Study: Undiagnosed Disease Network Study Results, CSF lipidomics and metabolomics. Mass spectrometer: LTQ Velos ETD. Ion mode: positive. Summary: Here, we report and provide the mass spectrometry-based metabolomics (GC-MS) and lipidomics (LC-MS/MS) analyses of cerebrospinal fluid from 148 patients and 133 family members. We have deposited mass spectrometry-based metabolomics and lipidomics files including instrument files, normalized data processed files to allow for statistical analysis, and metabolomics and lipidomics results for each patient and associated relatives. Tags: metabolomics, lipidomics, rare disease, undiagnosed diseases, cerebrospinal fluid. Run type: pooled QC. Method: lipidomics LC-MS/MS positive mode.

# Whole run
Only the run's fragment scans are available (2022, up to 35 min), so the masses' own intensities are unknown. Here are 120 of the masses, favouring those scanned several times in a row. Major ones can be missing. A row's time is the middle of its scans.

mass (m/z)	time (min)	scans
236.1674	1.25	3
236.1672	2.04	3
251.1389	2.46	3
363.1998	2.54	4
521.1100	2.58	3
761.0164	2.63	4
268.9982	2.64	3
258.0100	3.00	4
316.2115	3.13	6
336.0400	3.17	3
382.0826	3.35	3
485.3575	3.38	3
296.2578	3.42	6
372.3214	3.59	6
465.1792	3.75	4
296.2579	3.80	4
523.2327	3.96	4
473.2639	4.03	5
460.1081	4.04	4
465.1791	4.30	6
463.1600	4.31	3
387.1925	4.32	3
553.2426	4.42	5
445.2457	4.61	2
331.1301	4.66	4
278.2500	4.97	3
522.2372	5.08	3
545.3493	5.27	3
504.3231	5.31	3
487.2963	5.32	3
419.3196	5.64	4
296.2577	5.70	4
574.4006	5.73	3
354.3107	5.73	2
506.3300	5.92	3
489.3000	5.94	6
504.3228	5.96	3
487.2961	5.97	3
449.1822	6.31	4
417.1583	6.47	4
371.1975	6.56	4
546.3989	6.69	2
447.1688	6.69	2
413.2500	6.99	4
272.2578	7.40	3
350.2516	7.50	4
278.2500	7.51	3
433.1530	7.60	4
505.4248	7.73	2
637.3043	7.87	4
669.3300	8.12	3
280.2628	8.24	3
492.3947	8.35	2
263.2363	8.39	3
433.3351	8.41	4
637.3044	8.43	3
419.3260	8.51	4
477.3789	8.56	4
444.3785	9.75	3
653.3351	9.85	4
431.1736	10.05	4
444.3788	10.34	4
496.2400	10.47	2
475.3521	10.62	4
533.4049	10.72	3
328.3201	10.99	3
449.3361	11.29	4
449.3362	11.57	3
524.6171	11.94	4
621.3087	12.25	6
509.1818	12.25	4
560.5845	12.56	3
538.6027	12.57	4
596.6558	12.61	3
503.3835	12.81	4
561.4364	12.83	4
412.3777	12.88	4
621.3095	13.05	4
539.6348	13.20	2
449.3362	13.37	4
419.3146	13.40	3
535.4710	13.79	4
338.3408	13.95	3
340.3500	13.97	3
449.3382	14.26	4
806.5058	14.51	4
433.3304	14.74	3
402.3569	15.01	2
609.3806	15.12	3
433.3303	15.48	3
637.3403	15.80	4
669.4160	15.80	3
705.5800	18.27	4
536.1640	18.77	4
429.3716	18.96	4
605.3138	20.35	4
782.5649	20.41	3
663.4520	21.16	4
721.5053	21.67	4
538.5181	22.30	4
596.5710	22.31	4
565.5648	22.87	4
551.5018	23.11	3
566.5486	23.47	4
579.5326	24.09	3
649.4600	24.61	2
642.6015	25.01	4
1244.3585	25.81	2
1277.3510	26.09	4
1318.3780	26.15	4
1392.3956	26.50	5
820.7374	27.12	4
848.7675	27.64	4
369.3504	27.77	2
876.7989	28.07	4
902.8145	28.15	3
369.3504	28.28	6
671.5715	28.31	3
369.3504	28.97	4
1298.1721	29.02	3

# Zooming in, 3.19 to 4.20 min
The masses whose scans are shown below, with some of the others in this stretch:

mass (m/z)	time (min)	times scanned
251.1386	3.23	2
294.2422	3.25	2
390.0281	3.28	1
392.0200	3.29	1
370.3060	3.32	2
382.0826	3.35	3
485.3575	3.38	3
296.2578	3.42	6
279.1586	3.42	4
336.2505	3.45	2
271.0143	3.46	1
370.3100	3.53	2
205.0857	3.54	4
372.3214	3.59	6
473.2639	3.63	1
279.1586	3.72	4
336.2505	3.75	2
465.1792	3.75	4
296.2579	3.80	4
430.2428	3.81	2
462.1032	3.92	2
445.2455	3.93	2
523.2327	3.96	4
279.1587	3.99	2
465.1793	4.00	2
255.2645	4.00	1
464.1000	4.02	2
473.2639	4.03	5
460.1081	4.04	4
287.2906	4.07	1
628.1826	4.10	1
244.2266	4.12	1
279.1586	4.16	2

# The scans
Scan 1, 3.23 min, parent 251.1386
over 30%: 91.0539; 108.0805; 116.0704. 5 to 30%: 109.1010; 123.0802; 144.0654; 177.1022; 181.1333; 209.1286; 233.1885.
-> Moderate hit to Lacosamide, N(C(C)=O)C(COC)C(=O)NCc1ccccc1; C13H18N2O3 as [M+H]+. The formula is firmer than the structure. Class: Carboxylic acids and derivatives.
Peak formulas, by exact mass: m/z 209.1286 C11H17N2O2+ (C2H2O lost); m/z 177.1022 C10H13N2O+ (C3H6O2 lost); m/z 144.0654 C6H10NO3+ (C7H9N lost); m/z 116.0704 C5H10NO2+ (C8H9NO lost); m/z 108.0805 C7H10N+ (C6H9NO3 lost); m/z 91.0539 C7H7+ (C6H12N2O3 lost)

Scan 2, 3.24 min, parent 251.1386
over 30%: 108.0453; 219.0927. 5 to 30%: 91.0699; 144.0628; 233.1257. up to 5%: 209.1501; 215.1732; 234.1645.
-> The ion is C13H19N2O3+. A better scan would help confirm this.

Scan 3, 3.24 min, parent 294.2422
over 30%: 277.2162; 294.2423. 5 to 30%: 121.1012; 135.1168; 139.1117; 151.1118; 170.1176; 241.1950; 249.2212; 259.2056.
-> The ion is C18H32NO2+.
Peak formulas, by exact mass: m/z 294.2423 C18H32NO2+ (precursor); m/z 277.2162 C18H29O2+ (NH3 lost); m/z 259.2056 C18H27O+ (H2O + NH3 lost); m/z 249.2212 C17H29O+ (CH3NO lost); m/z 241.1950 C18H25+ (2 H2O + NH3 lost); m/z 170.1176 C9H16NO2+ (C9H16 lost); m/z 151.1118 C10H15O+ (C8H17NO lost); m/z 139.1117 C9H15O+ (C9H17NO lost); m/z 135.1168 C10H15+ (C8H17NO2 lost); m/z 121.1012 C9H13+ (C9H19NO2 lost)

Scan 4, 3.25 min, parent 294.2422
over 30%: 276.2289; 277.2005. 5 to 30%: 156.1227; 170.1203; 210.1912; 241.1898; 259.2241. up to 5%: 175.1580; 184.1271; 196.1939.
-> The ion is C18H32NO2+. A better scan would help confirm this. Much of the strong signal is not assigned to this ion.

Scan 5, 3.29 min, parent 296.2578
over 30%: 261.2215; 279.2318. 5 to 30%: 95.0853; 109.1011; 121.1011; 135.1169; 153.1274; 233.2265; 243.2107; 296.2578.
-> The ion is C18H34NO2+.
Peak formulas, by exact mass: m/z 296.2578 C18H34NO2+ (precursor); m/z 279.2318 C18H31O2+ (NH3 lost); m/z 261.2215 C18H29O+ (H2O + NH3 lost); m/z 243.2107 C18H27+ (2 H2O + NH3 lost); m/z 233.2265 C17H29+ (CH5NO2 lost); m/z 153.1274 C10H17O+ (C8H17NO lost); m/z 135.1169 C10H15+ (C8H19NO2 lost); m/z 121.1011 C9H13+ (C9H21NO2 lost); m/z 109.1011 C8H13+ (C10H21NO2 lost); m/z 95.0853 C7H11+

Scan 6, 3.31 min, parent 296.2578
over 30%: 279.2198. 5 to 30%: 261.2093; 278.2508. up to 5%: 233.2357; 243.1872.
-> The ion is C18H34NO2+.

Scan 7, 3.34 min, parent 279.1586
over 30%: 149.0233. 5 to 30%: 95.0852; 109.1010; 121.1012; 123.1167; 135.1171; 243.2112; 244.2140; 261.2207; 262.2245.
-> Likely formula C16H22O4 ([M+H]+, ion C16H23O4+). A better scan would help confirm this.
Peak formulas, by exact mass: m/z 149.0233 C8H5O3+ (C8H18O lost); m/z 135.1171 C10H15+ (C6H8O4 lost); m/z 123.1167 C9H15+ (C7H8O4 lost); m/z 121.1012 C9H13+ (C7H10O4 lost); m/z 109.1010 C8H13+ (C8H10O4 lost); m/z 95.0852 C7H11+ (C9H12O4 lost)
Possible structures for C16H22O4 [M+H]+ (probability): Dibutyl phthalate, CCCCOC(=O)c1ccccc1C(=O)OCCCC (0.13); other (0.87)

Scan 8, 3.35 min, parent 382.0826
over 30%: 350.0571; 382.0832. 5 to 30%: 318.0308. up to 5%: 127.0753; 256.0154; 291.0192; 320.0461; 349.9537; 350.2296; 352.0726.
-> Losses from the precursor: CH4O to 350.0571. Tentative formulas, best first: C20H17NO5P+ 0.83; C13H21ClN3O6S+ 0.09. The first would be C20H16NO5P as [M+H]+. Assuming C20H17NO5P+: fragments: 350.0571 C19H13NO4P+, 320.0461 C18H11NO3P+, 256.0154 C13H7NO3P+. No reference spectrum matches.

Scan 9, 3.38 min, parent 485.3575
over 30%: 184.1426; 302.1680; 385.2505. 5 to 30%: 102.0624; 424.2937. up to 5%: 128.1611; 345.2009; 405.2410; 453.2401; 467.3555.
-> The ion is C26H49N2O6+. A better scan would help confirm this. Much of the strong signal is not assigned to this ion.

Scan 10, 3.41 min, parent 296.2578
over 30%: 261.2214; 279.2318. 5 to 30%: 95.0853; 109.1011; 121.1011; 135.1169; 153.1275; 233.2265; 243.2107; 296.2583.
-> The ion is C18H34NO2+.
Peak formulas, by exact mass: m/z 296.2583 C18H34NO2+ (precursor); m/z 279.2318 C18H31O2+ (NH3 lost); m/z 261.2214 C18H29O+ (H2O + NH3 lost); m/z 243.2107 C18H27+ (2 H2O + NH3 lost); m/z 233.2265 C17H29+ (CH5NO2 lost); m/z 153.1275 C10H17O+ (C8H17NO lost); m/z 135.1169 C10H15+ (C8H19NO2 lost); m/z 121.1011 C9H13+ (C9H21NO2 lost); m/z 109.1011 C8H13+ (C10H21NO2 lost); m/z 95.0853 C7H11+

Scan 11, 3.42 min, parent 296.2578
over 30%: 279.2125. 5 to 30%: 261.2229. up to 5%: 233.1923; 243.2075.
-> The ion is C18H34NO2+. A better scan would help confirm this. Much of the strong signal is not assigned to this ion.

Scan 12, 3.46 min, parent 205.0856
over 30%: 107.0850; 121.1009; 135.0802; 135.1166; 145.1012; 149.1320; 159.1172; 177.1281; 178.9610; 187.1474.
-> Tentative composition C12H13O3+. A better scan would help confirm this.

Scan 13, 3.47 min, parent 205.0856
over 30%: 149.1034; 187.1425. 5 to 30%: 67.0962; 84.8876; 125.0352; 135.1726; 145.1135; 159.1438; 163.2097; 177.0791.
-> Tentative composition C12H13O3+. A better scan would help confirm this. Much of the strong signal is not assigned to this ion.

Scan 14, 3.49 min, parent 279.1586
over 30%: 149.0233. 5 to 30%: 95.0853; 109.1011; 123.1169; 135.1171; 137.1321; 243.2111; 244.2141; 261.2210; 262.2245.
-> Likely formula C16H22O4 ([M+H]+, ion C16H23O4+). A better scan would help confirm this.
Peak formulas, by exact mass: m/z 149.0233 C8H5O3+ (C8H18O lost); m/z 137.1321 C10H17+ (C6H6O4 lost); m/z 135.1171 C10H15+ (C6H8O4 lost); m/z 123.1169 C9H15+ (C7H8O4 lost); m/z 109.1011 C8H13+ (C8H10O4 lost); m/z 95.0853 C7H11+ (C9H12O4 lost)
Possible structures for C16H22O4 [M+H]+ (probability): Dibutyl phthalate, CCCCOC(=O)c1ccccc1C(=O)OCCCC (0.13); other (0.87)

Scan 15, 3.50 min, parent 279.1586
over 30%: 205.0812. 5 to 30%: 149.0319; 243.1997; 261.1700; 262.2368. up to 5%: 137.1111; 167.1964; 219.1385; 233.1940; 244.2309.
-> The ion is C16H23O4+. A better scan would help confirm this. Much of the strong signal is not assigned to this ion.

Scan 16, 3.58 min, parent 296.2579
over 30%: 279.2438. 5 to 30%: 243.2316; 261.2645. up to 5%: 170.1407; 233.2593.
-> The ion is C18H34NO2+. A better scan would help confirm this. Much of the strong signal is not assigned to this ion.

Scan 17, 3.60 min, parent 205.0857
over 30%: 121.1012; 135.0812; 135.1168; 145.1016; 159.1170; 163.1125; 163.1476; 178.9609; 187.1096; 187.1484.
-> Tentative composition C12H13O3+. A better scan would help confirm this.

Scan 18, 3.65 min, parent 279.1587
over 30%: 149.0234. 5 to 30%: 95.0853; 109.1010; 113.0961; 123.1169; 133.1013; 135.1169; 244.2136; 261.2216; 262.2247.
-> Likely formula C16H22O4 ([M+H]+, ion C16H23O4+).
Peak formulas, by exact mass: m/z 149.0234 C8H5O3+ (C8H18O lost); m/z 135.1169 C10H15+ (C6H8O4 lost); m/z 133.1013 C10H13+ (C6H10O4 lost); m/z 123.1169 C9H15+ (C7H8O4 lost); m/z 113.0961 C7H13O+ (C9H10O3 lost); m/z 109.1010 C8H13+ (C8H10O4 lost); m/z 95.0853 C7H11+ (C9H12O4 lost)

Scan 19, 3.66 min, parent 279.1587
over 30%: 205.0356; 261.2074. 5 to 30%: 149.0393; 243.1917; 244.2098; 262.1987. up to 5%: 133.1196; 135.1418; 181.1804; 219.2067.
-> The ion is C16H23O4+. A better scan would help confirm this. Much of the strong signal is not assigned to this ion.

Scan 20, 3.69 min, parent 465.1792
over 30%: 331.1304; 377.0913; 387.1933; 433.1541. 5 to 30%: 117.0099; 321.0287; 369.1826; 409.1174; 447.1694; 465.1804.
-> Losses from the precursor: CH4O to 433.1541, C4H8 to 409.1174. Tentative formulas, best first: C20H35O8P2+ 0.70. The first would be C20H34O8P2 as [M+H]+. Assuming C20H35O8P2+: fragments: 447.1694 C20H33O7P2+, 433.1541 C19H31O7P2+, 409.1174 C16H27O8P2+, 377.0913 C15H23O7P2+, 369.1826 C19H30O5P+, 321.0287 C11H15O7P2+. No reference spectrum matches.

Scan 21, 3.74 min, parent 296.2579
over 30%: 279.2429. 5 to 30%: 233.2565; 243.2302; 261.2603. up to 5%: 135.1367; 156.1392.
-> The ion is C18H34NO2+. A better scan would help confirm this. Much of the strong signal is not assigned to this ion.

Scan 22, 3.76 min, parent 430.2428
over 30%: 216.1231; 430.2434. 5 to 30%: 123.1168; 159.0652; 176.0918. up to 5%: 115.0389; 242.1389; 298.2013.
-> Likely COC(=O)CCC(=O)OCCN1C(C)(C)CC(OC(=O)CCC(=O)OC)CC1(C)C (C21H35NO8, [M+H]+). Likely class: Carboxylic acids and derivatives.
Peak formulas, by exact mass: m/z 430.2434 C21H36NO8+ (precursor); m/z 242.1389 C12H20NO4+ (C9H16O4 lost); m/z 216.1231 C10H18NO4+; m/z 176.0918 C7H14NO4+; m/z 159.0652 C7H11O4+ (*CCOC(=O)CCC(=O)OC); m/z 123.1168 C9H15+
Possible structures for C21H35NO8 [M+H]+ (probability): COC(=O)CCC(=O)OCCN1C(C)(C)CC(OC(=O)CCC(=O)OC)CC1(C)C (0.77); other (0.23)

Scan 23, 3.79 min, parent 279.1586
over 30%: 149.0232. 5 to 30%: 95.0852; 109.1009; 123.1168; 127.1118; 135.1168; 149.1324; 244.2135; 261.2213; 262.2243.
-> Likely formula C16H22O4 ([M+H]+, ion C16H23O4+). A better scan would help confirm this.
Peak formulas, by exact mass: m/z 149.1324 C11H17+ (C5H6O4 lost); m/z 149.0232 C8H5O3+ (C8H18O lost); m/z 135.1168 C10H15+ (C6H8O4 lost); m/z 127.1118 C8H15O+ (C8H8O3 lost); m/z 123.1168 C9H15+ (C7H8O4 lost); m/z 109.1009 C8H13+ (C8H10O4 lost); m/z 95.0852 C7H11+ (C9H12O4 lost)
Possible structures for C16H22O4 [M+H]+ (probability): Dibutyl phthalate, CCCCOC(=O)c1ccccc1C(=O)OCCCC (0.14); Diisobutyl phthalate, CC(C)COC(=O)c1ccccc1C(=O)OCC(C)C (0.03); other (0.83)

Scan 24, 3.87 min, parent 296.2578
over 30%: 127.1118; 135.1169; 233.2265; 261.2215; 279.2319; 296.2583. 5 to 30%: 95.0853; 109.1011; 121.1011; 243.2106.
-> The ion is C18H34NO2+.
Peak formulas, by exact mass: m/z 296.2583 C18H34NO2+ (precursor); m/z 279.2319 C18H31O2+ (NH3 lost); m/z 261.2215 C18H29O+ (H2O + NH3 lost); m/z 243.2106 C18H27+ (2 H2O + NH3 lost); m/z 233.2265 C17H29+ (CH5NO2 lost); m/z 135.1169 C10H15+ (C8H19NO2 lost); m/z 127.1118 C8H15O+ (C10H19NO lost); m/z 121.1011 C9H13+ (C9H21NO2 lost); m/z 109.1011 C8H13+ (C10H21NO2 lost); m/z 95.0853 C7H11+

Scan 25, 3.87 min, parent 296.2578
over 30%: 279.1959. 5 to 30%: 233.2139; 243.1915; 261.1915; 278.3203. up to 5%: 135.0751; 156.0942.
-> The ion is C18H34NO2+. A better scan would help confirm this. Much of the strong signal is not assigned to this ion.

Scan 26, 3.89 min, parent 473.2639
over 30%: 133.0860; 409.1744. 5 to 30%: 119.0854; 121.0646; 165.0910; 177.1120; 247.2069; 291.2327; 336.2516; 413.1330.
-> By mass alone: 165.0910 C10H13O2+, 133.0860 C6H13O3+, 121.0646 C8H9O+, 119.0854 C9H11+. Often a marker: 133.0860 (polyethylene glycol unit); isomers are possible. No confident formula. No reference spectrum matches.

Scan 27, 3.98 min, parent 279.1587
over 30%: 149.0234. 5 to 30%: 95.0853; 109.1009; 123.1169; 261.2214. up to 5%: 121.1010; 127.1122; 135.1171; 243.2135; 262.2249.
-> [M+H]+ of C16H22O4; a weak lead is Dibutyl phthalate, CCCCOC(=O)c1ccccc1C(=O)OCCCC or something close to it. Likely class: Benzene and substituted derivatives.
Peak formulas, by exact mass: m/z 149.0234 C8H5O3+ (C8H18O lost); m/z 123.1169 C9H15+ (C7H8O4 lost); m/z 109.1009 C8H13+ (C8H10O4 lost); m/z 95.0853 C7H11+ (C9H12O4 lost)

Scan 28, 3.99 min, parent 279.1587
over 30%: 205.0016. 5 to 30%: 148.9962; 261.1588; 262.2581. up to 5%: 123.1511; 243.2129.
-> The ion is C16H23O4+. A better scan would help confirm this. Much of the strong signal is not assigned to this ion.

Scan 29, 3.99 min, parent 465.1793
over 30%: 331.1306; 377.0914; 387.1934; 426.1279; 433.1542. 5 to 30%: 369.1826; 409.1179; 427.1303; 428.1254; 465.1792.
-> Losses from the precursor: CH4O to 433.1542, C4H8 to 409.1179. Tentative formulas, best first: C20H35O8P2+ 0.66. The first would be C20H34O8P2 as [M+H]+. Assuming C20H35O8P2+: fragments: 433.1542 C19H31O7P2+, 409.1179 C16H27O8P2+, 377.0914 C15H23O7P2+, 369.1826 C19H30O5P+. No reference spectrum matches.

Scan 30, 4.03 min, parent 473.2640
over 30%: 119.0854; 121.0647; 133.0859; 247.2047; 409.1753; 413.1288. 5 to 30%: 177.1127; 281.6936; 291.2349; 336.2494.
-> By mass alone: 133.0859 C6H13O3+, 121.0647 C8H9O+, 119.0854 C9H11+. Often a marker: 133.0859 (polyethylene glycol unit); isomers are possible. No confident formula. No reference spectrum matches.

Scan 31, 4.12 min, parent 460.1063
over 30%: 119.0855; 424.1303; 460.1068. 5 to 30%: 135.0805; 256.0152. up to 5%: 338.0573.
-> Losses from the precursor: HCl to 424.1303. By mass alone: 135.0805 C9H11O+, 119.0855 C9H11+. No confident formula. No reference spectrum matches.

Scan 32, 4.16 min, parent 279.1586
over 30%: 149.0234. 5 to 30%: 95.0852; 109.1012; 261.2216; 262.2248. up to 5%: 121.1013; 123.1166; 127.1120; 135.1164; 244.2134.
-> Likely formula C16H22O4 ([M+H]+, ion C16H23O4+). Likely class: Benzene and substituted derivatives.
Peak formulas, by exact mass: m/z 149.0234 C8H5O3+ (C8H18O lost); m/z 121.1013 C9H13+ (C7H10O4 lost); m/z 109.1012 C8H13+ (C8H10O4 lost); m/z 95.0852 C7H11+ (C9H12O4 lost)

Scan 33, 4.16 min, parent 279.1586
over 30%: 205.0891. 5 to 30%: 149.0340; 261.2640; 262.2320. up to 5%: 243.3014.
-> Tentative composition C16H23O4+. A better scan would help confirm this. Much of the strong signal is not assigned to this ion.

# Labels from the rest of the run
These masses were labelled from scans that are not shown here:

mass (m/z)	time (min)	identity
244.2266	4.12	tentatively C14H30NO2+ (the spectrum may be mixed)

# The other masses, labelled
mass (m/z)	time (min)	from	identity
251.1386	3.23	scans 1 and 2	tentatively Lacosamide or an isomer, C13H18N2O3 [M+H]+
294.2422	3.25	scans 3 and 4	C18H32NO2+
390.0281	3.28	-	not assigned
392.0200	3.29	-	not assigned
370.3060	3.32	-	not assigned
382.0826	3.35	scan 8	not assigned
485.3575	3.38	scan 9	probably C26H49N2O6+ (the spectrum may be mixed)
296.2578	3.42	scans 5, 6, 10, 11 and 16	C18H34NO2+
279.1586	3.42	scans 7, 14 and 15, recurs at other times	probably C16H22O4 [M+H]+ (perhaps background, or a peak's tail)
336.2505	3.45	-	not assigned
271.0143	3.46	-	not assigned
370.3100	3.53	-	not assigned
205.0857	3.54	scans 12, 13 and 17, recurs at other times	tentatively C12H13O3+ (perhaps background, or a peak's tail)
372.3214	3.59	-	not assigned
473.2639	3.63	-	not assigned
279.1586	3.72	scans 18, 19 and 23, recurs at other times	probably C16H22O4 [M+H]+ (perhaps background, or a peak's tail)
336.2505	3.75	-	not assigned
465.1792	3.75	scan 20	not assigned
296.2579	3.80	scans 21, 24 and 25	probably C18H34NO2+ (the spectrum may be mixed)
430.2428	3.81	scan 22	likely COC(=O)CCC(=O)OCCN1C(C)(C)CC(OC(=O)CCC(=O)OC)CC1(C)C, C21H35NO8 [M+H]+, usually a lab contaminant
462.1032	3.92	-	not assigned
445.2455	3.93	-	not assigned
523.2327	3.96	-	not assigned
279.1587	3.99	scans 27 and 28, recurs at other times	tentatively Dibutyl phthalate or an isomer, C16H22O4 [M+H]+, usually a lab contaminant (perhaps background, or a peak's tail)
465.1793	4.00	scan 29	not assigned
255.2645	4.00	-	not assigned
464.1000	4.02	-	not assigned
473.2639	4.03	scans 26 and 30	not assigned
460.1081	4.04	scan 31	not assigned
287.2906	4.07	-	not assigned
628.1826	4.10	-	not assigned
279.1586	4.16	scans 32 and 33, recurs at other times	probably C16H22O4 [M+H]+ (perhaps background, or a peak's tail)